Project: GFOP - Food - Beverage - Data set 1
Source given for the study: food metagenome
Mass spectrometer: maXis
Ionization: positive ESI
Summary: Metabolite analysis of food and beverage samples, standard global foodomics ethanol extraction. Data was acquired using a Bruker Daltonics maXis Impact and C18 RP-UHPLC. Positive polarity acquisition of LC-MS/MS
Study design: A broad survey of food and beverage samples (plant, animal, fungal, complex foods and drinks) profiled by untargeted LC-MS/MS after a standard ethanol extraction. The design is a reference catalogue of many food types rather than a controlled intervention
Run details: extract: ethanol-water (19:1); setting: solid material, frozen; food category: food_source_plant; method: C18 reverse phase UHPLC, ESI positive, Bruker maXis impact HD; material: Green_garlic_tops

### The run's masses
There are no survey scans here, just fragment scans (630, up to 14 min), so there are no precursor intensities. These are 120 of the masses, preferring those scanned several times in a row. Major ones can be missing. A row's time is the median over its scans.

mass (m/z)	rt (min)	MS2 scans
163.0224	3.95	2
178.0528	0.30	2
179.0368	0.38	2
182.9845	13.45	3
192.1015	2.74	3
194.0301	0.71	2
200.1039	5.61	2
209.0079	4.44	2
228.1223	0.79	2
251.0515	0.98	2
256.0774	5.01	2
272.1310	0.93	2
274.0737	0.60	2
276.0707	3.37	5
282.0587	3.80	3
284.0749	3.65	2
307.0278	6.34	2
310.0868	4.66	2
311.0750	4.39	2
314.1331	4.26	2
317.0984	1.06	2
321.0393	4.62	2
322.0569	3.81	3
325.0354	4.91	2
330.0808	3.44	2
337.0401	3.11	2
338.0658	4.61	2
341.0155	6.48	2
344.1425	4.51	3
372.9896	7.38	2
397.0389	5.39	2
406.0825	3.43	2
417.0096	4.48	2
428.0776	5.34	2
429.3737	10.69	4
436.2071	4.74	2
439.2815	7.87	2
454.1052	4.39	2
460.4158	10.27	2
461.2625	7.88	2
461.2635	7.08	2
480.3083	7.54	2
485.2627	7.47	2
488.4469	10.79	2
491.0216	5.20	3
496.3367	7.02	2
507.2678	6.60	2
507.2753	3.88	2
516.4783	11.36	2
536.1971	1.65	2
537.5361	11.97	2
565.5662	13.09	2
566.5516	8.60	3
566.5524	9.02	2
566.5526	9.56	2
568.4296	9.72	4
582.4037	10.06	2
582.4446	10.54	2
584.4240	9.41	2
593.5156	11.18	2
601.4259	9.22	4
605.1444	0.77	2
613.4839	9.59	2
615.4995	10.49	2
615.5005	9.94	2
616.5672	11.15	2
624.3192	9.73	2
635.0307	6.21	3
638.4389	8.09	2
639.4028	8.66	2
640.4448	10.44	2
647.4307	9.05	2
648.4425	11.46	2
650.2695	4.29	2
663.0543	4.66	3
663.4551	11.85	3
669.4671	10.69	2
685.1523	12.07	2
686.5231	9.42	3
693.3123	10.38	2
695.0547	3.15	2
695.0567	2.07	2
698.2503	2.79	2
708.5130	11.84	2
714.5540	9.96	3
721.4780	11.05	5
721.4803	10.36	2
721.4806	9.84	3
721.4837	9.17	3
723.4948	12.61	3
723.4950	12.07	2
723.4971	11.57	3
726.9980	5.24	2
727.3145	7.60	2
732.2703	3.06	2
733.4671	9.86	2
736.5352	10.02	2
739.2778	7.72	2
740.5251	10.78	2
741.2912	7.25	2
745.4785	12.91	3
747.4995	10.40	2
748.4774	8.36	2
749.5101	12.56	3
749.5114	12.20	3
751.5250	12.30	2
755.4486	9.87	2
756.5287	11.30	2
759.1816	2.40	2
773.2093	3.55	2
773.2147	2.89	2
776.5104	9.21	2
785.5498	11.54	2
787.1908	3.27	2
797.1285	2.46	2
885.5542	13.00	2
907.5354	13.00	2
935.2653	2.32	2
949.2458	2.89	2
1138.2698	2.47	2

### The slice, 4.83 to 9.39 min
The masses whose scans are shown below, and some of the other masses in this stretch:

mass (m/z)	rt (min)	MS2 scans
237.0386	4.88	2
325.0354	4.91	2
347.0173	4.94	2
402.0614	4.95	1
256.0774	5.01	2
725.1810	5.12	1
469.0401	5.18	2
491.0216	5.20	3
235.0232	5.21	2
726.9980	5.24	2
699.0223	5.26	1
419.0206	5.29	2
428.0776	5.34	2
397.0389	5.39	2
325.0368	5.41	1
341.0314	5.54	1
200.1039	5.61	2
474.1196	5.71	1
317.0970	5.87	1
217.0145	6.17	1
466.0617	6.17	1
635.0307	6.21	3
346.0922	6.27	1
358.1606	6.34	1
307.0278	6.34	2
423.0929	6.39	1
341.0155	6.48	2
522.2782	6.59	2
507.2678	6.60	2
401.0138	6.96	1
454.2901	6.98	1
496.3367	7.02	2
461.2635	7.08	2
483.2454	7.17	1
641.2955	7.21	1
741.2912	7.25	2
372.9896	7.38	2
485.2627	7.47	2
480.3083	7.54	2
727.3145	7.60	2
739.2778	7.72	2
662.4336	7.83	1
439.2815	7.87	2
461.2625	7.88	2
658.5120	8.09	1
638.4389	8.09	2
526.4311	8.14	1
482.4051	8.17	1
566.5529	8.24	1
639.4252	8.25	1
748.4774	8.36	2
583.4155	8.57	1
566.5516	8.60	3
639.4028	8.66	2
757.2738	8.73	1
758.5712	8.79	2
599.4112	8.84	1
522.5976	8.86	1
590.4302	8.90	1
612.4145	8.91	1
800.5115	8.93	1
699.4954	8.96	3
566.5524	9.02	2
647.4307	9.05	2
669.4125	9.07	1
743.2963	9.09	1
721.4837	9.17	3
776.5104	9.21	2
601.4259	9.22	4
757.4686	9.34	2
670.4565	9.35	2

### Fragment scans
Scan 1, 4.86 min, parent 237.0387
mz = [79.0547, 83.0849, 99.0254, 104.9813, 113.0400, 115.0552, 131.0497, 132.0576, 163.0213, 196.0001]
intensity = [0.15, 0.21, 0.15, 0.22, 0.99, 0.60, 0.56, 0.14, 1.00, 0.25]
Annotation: Formula candidates: C12H13OS2+, score 0.57. If C12H13OS2+: fragments: 163.0213 C9H7OS+, 131.0497 C9H7O+, 115.0552 C9H7+, 104.9813 C3H5S2+, 99.0254 C5H7S+, 79.0547 C6H7+.

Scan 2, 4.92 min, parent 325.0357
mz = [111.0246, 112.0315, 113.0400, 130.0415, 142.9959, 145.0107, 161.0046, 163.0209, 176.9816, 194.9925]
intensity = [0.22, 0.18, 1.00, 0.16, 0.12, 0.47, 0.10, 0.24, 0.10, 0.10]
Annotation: Formula candidates: C14H13O7S+, score 0.33; C12H14NaO7S+, score 0.15. Fragments with one fitting formula: 142.9959 C5H3O5+.

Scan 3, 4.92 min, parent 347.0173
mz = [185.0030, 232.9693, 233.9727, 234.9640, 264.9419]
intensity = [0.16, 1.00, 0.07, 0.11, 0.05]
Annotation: Likely inorganic or metal-containing ion.

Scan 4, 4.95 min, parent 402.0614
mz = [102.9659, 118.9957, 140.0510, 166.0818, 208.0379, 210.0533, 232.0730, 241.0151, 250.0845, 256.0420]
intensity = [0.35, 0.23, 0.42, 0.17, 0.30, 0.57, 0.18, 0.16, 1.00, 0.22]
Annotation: Formula candidates: C19H16NO7S+, score 0.13.

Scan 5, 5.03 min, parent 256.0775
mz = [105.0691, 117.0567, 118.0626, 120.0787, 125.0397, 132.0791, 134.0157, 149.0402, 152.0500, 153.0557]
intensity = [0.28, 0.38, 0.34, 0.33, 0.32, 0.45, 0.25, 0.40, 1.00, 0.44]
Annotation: Formula candidates: C15H14NOS+, score 0.58. Top candidate: [M+H]+ of C15H13NOS. If C15H14NOS+: fragment formulas: 152.0500 C11H6N+, 149.0402 C9H9S+, 132.0791 C9H10N+, 120.0787 C8H10N+, 105.0691 C8H9+.

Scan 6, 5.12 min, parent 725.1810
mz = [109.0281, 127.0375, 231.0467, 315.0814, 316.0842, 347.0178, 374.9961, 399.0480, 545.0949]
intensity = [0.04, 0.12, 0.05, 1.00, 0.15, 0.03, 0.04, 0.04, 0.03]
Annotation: Formula candidates: C22H37N4O23+, score 0.26; C39H33O14+, score 0.09.

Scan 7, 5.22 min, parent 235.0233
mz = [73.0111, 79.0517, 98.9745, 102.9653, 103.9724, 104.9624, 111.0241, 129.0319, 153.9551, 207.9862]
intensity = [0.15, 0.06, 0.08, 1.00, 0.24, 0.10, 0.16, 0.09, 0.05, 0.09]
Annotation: Formula candidates: C12H11OS2+, score 0.41.

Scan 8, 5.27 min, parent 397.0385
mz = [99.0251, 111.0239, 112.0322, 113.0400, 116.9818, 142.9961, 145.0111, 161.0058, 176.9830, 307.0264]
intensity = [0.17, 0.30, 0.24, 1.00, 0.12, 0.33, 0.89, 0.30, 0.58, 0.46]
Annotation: Formula candidates: C20H13O7S+, score 0.08. Fragments with one fitting formula: 142.9961 C5H3O5+.

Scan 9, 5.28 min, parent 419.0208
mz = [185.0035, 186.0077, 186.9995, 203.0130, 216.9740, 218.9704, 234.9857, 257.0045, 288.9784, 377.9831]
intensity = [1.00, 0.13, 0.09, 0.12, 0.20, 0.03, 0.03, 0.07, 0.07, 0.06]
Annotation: Formula candidates: C14H15N2O9S2+, score 0.22.

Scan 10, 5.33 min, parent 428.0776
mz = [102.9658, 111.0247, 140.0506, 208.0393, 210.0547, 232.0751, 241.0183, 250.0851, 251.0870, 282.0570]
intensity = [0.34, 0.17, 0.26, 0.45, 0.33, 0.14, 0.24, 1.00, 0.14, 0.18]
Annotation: Formula candidates: C13H22N3O9S2+, score 0.12.

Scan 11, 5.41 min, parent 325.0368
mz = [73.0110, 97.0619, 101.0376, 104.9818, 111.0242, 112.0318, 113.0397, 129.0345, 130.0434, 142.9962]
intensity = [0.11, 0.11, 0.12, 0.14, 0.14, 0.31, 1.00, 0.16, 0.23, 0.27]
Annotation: Formula candidates: C14H13O7S+, score 0.52. Top candidate: [M+H]+ of C14H12O7S. If C14H13O7S+: peaks explained: 129.0345 C9H5O+, 104.9818 C2HO5+, 101.0376 C8H5+, 73.0110 C3H5S+.

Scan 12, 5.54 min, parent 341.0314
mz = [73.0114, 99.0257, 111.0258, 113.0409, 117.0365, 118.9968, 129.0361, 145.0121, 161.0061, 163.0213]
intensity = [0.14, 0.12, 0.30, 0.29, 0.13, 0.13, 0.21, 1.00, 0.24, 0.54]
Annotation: Formula candidates: C14H13O8S+, score 0.67. Top candidate: [M+H]+ of C14H12O8S. If C14H13O8S+: peaks explained: 129.0361 C6H9OS+, 118.9968 C3H3O5+, 113.0409 C6H9S+, 111.0258 C6H7S+, 99.0257 C5H7S+, 73.0114 C3H5S+.

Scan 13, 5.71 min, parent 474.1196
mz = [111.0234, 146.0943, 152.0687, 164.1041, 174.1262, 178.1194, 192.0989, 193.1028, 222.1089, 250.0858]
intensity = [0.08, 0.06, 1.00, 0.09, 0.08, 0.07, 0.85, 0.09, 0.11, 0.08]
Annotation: Formula candidates: C19H24NO13+, score 0.12; C26H20NO8+, score 0.08.

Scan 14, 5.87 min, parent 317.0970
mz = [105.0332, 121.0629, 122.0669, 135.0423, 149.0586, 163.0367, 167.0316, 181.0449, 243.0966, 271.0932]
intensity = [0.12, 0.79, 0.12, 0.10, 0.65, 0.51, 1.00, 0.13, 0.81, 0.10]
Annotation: Ion formula probably C17H17O6+.
Fragment ions:
271.0932 = C16H15O4+
167.0316 = C8H7O4+
163.0367 = C9H7O3+
149.0586 = C9H9O2+
135.0423 = C8H7O2+
121.0629 = C8H9O+
105.0332 = C7H5O+

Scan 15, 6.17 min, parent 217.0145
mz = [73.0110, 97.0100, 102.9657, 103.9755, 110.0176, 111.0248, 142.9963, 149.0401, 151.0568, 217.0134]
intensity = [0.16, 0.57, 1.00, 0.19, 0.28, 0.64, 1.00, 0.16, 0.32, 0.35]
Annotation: Formula candidates: C12H9S2+, score 0.20. Fragments with one fitting formula: 142.9963 C5H3O5+.

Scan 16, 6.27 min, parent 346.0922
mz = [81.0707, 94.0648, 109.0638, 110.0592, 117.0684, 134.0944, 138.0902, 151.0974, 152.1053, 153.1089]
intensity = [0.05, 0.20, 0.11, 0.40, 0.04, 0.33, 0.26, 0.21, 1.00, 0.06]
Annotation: Formula candidates: C17H16NO7+, score 0.73. Top candidate: [M+H]+ of C17H15NO7. If C17H16NO7+: fragments: 134.0944 C9H12N+, 117.0684 C9H9+, 110.0592 C6H8NO+, 109.0638 C7H9O+, 94.0648 C6H8N+, 81.0707 C6H9+.

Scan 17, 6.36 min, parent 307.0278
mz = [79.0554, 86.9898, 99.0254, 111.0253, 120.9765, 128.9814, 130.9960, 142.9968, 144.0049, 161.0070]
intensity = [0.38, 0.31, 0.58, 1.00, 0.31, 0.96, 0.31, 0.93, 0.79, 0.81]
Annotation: Formula candidates: C11H15O6S2+, score 0.23; C14H11O6S+, score 0.15. Losses from the precursor: C6H8O6 to 130.9960. Fragments with one fitting formula: 142.9968 C5H3O5+, 79.0554 C6H7+.

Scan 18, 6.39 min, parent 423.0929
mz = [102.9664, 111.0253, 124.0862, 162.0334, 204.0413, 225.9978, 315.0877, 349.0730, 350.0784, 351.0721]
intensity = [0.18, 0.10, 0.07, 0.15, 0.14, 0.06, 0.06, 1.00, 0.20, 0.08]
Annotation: Formula candidates: C20H23O6S2+, score 0.16.

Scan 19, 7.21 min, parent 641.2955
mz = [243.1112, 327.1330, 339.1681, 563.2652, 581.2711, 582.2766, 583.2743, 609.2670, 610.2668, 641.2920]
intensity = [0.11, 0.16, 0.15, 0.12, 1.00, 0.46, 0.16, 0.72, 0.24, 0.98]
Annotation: Losses from the precursor: CH4O to 609.2670, C2H4O2 to 581.2711.

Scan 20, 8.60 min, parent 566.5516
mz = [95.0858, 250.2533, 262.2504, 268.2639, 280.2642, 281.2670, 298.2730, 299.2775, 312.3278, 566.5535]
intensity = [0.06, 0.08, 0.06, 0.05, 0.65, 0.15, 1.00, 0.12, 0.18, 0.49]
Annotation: Level 4: C36H71NO3 | [M+H]+.
Fragment ions:
566.5535 = C36H72NO3+ (precursor)
312.3278 = C20H42NO+
298.2730 = C18H36NO2+
280.2642 = C18H34NO+
268.2639 = C17H34NO+
262.2504 = C18H32N+
250.2533 = C17H32N+
95.0858 = C7H11+

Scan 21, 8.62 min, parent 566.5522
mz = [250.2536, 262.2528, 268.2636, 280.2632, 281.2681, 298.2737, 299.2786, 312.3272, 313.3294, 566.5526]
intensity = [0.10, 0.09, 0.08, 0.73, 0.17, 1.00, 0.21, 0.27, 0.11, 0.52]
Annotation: Formula candidates: C36H72NO3+, score 0.89. Top candidate: [M+H]+ of C36H71NO3. If C36H72NO3+: assigned ions: 312.3272 C20H42NO+, 298.2737 C18H36NO2+, 280.2632 C18H34NO+, 268.2636 C17H34NO+, 262.2528 C18H32N+, 250.2536 C17H32N+.

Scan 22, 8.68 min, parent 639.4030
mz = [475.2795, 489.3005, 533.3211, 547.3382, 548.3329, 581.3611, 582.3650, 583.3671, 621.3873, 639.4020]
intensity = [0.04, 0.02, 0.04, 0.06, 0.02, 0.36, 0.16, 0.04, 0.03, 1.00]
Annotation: Formula candidates: C42H55O5+, score 0.20.

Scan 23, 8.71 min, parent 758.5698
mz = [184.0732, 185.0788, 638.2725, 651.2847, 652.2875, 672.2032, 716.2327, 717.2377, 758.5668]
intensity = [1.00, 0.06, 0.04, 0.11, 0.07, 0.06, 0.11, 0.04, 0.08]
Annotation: Level 3: PC 34:2 | C42H80NO8P | [M+H]+.

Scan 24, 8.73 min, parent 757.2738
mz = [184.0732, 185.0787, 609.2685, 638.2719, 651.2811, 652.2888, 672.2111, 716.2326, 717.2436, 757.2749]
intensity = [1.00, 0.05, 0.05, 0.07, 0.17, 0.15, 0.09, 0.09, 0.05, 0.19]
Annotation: Formula candidates: C42H42N2NaO10+, score 0.21.

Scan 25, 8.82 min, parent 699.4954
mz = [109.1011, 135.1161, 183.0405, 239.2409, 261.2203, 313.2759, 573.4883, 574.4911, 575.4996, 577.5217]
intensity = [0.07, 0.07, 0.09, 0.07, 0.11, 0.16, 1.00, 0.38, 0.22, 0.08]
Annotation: CCC=CCC=CCC=CCCCCCCCC(=O)OC(COC(=O)CCCCCCCCCCCCCCC)COP(=O)(O)OCC or a close isomer (C39H71O8P, [M+H]+). Likely class: Glycerophospholipids.
Structure candidates for C39H71O8P [M+H]+, most likely first:
CCC=CCC=CCC=CCCCCCCCC(=O)OC(COC(=O)CCCCCCCCCCCCCCC)COP(=O)(O)OCC 0.32
not listed 0.68
Fragment ions:
577.5217 = C37H69O4+
573.4883 = C37H65O4+
313.2759 = C19H37O3+
261.2203 = C18H29O+
183.0405 = C5H12O5P+
135.1161 = C10H15+
109.1011 = C8H13+

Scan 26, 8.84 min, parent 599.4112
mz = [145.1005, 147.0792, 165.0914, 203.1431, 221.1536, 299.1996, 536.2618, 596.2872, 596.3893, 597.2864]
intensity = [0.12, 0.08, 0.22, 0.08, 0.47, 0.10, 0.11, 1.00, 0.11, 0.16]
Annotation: Ion formula probably C40H55O4+. A better scan would help confirm this. Some main peaks are unassigned, so the spectrum may be mixed.

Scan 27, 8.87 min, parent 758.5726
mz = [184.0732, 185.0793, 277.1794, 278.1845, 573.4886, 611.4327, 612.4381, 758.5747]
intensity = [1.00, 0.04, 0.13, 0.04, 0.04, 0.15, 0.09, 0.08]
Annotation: Likely formula C42H80NO8P ([M+H]+, ion C42H81NO8P+). Likely class: Glycerophospholipids.
Fragment ions:
758.5747 = C42H81NO8P+ (precursor)
573.4886 = C37H65O4+
277.1794 = C17H25O3+

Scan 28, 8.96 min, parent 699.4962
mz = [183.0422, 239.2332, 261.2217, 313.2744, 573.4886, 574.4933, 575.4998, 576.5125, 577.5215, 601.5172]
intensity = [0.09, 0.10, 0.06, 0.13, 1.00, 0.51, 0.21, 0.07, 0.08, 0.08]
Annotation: CCC=CCC=CCC=CCCCCCCCC(=O)OC(COC(=O)CCCCCCCCCCCCCCC)COP(=O)(O)OCC or a close isomer (C39H71O8P, [M+H]+). Likely class: Glycerophospholipids.
Structure candidates for C39H71O8P [M+H]+, most likely first:
CCC=CCC=CCC=CCCCCCCCC(=O)OC(COC(=O)CCCCCCCCCCCCCCC)COP(=O)(O)OCC 0.32
not listed 0.68
Fragment ions:
601.5172 = C39H69O4+
577.5215 = C37H69O4+
573.4886 = C37H65O4+
313.2744 = C19H37O3+
261.2217 = C18H29O+

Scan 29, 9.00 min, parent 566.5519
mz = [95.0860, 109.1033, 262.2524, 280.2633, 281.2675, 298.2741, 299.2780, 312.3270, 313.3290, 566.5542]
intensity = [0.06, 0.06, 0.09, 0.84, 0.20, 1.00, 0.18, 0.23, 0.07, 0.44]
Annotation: Level 3: related to Cer 40:2;O2, with -C4H6 (-54.0470 Da). (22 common, 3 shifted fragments) Ion C36H72NO3+, neutral C36H71NO3. The link is tentative.
Fragment ions:
566.5542 = C36H72NO3+ (precursor)
298.2741 = C18H36NO2+
280.2633 = C18H34NO+
262.2524 = C18H32N+
95.0860 = C7H11+

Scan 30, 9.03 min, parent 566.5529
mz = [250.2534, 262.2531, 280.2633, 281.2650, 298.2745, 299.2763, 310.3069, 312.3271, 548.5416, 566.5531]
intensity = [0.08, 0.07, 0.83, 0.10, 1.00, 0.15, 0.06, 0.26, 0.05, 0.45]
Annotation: Formula candidates: C36H72NO3+, score 0.84. Top candidate: [M+H]+ of C36H71NO3. If C36H72NO3+: peaks explained: 548.5416 C36H70NO2+, 312.3271 C20H42NO+, 310.3069 C20H40NO+, 298.2745 C18H36NO2+, 280.2633 C18H34NO+, 262.2531 C18H32N+, 250.2534 C17H32N+.

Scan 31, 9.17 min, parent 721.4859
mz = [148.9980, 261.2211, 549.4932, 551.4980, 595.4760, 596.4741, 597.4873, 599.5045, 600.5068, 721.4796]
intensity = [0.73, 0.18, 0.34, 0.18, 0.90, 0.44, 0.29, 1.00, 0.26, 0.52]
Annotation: Likely formula C39H71O8P ([M+Na]+, ion C39H71NaO8P+).
Fragment ions:
721.4796 = C39H71NaO8P+ (precursor)
599.5045 = C37H68NaO4+
597.4873 = C37H66NaO4+
549.4932 = C37H66NaO+

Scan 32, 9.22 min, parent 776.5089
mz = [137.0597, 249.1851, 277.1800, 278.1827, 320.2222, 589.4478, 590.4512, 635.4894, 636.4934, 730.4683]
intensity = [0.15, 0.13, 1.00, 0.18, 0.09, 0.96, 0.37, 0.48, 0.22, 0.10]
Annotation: Ion formula probably C40H75NO11P+.
Fragment ions:
730.4683 = C38H69NO10P+
635.4894 = C38H67O7+
589.4478 = C36H61O6+
320.2222 = C19H30NO3+
277.1800 = C17H25O3+
249.1851 = C16H25O2+
137.0597 = C8H9O2+

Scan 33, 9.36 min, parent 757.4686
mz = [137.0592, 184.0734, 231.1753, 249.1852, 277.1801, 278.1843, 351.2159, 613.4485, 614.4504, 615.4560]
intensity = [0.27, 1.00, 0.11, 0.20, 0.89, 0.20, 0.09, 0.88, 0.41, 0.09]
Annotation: Formula candidates: C40H69O13+, score 0.26; C38H70NaO13+, score 0.12.

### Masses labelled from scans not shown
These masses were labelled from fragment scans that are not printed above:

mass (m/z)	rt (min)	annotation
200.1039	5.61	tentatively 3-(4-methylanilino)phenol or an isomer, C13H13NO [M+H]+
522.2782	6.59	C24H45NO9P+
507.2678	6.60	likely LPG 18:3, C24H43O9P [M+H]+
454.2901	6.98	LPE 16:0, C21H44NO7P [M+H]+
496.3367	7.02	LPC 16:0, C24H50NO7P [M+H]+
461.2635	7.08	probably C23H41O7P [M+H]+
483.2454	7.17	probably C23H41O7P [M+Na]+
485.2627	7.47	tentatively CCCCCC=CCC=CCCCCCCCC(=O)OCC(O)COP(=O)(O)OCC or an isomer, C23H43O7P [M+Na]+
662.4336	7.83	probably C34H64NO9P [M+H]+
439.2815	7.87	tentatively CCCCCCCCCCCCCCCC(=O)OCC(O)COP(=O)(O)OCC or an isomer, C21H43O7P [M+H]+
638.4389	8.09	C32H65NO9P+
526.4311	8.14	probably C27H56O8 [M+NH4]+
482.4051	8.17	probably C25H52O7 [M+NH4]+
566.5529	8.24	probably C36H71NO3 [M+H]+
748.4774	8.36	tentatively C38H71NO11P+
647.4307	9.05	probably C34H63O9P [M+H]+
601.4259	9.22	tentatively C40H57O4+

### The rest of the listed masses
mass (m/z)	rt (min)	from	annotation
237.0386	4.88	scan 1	no label
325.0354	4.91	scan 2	no label
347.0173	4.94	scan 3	probably an inorganic or metal-containing ion
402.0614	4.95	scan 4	no label
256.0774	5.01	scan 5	no label
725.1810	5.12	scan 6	no label
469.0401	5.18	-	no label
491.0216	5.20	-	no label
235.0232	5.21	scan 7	no label
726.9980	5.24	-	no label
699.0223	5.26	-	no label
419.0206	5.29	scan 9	no label
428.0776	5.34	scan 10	no label
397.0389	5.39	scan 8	no label
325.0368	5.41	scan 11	no label
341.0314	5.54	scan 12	no label
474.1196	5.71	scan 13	no label
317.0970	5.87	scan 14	tentatively C17H17O6+
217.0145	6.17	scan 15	no label
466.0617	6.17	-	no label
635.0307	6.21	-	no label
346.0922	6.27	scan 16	no label
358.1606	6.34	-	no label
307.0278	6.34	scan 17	no label
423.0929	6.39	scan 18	no label
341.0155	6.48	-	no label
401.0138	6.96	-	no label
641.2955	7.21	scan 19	no label
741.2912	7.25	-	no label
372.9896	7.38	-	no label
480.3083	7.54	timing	probably [M+NH4]+ of the molecule that gives 485.2627 (tentatively CCCCCC=CCC=CCCCCCCCC(=O)OCC(O)COP(=O)(O)OCC or an isomer)
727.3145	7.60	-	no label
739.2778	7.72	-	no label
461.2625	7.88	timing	probably [M+Na]+ of the molecule that gives 439.2815 (tentatively CCCCCCCCCCCCCCCC(=O)OCC(O)COP(=O)(O)OCC or an isomer)
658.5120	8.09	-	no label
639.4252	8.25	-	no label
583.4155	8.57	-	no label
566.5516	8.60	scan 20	probably C36H71NO3 [M+H]+
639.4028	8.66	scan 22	no label
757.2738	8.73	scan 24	no label
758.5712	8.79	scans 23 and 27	PC 34:2, C42H80NO8P [M+H]+
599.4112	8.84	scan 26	tentatively C40H55O4+ (the spectrum may be mixed)
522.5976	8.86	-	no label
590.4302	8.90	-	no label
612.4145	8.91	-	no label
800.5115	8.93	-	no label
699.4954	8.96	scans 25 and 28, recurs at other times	CCC=CCC=CCC=CCCCCCCCC(=O)OC(COC(=O)CCCCCCCCCCCCCCC)COP(=O)(O)OCC or an isomer, C39H71O8P [M+H]+ (perhaps background, or a peak's tail)
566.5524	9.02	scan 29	C36H72NO3+
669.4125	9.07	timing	probably [M+Na]+ of the molecule that gives 647.4307 (C34H63O9P)
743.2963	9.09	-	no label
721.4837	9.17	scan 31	probably C39H71O8P [M+Na]+
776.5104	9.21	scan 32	tentatively C40H75NO11P+
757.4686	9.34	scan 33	no label
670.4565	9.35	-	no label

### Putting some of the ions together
- At 7.47 min, 2 masses probably come from one molecule, tentatively CCCCCC=CCC=CCCCCCCCC(=O)OCC(O)COP(=O)(O)OCC or an isomer (C23H43O7P): 485.2627 [M+Na]+ and 480.3083 [M+NH4]+.
- At 7.87 min, 2 masses probably come from one molecule, tentatively CCCCCCCCCCCCCCCC(=O)OCC(O)COP(=O)(O)OCC or an isomer (C21H43O7P): 439.2815 [M+H]+ and 461.2625 [M+Na]+.
- At 9.05 min, 2 masses probably come from one molecule, C34H63O9P: 647.4307 [M+H]+ and 669.4125 [M+Na]+.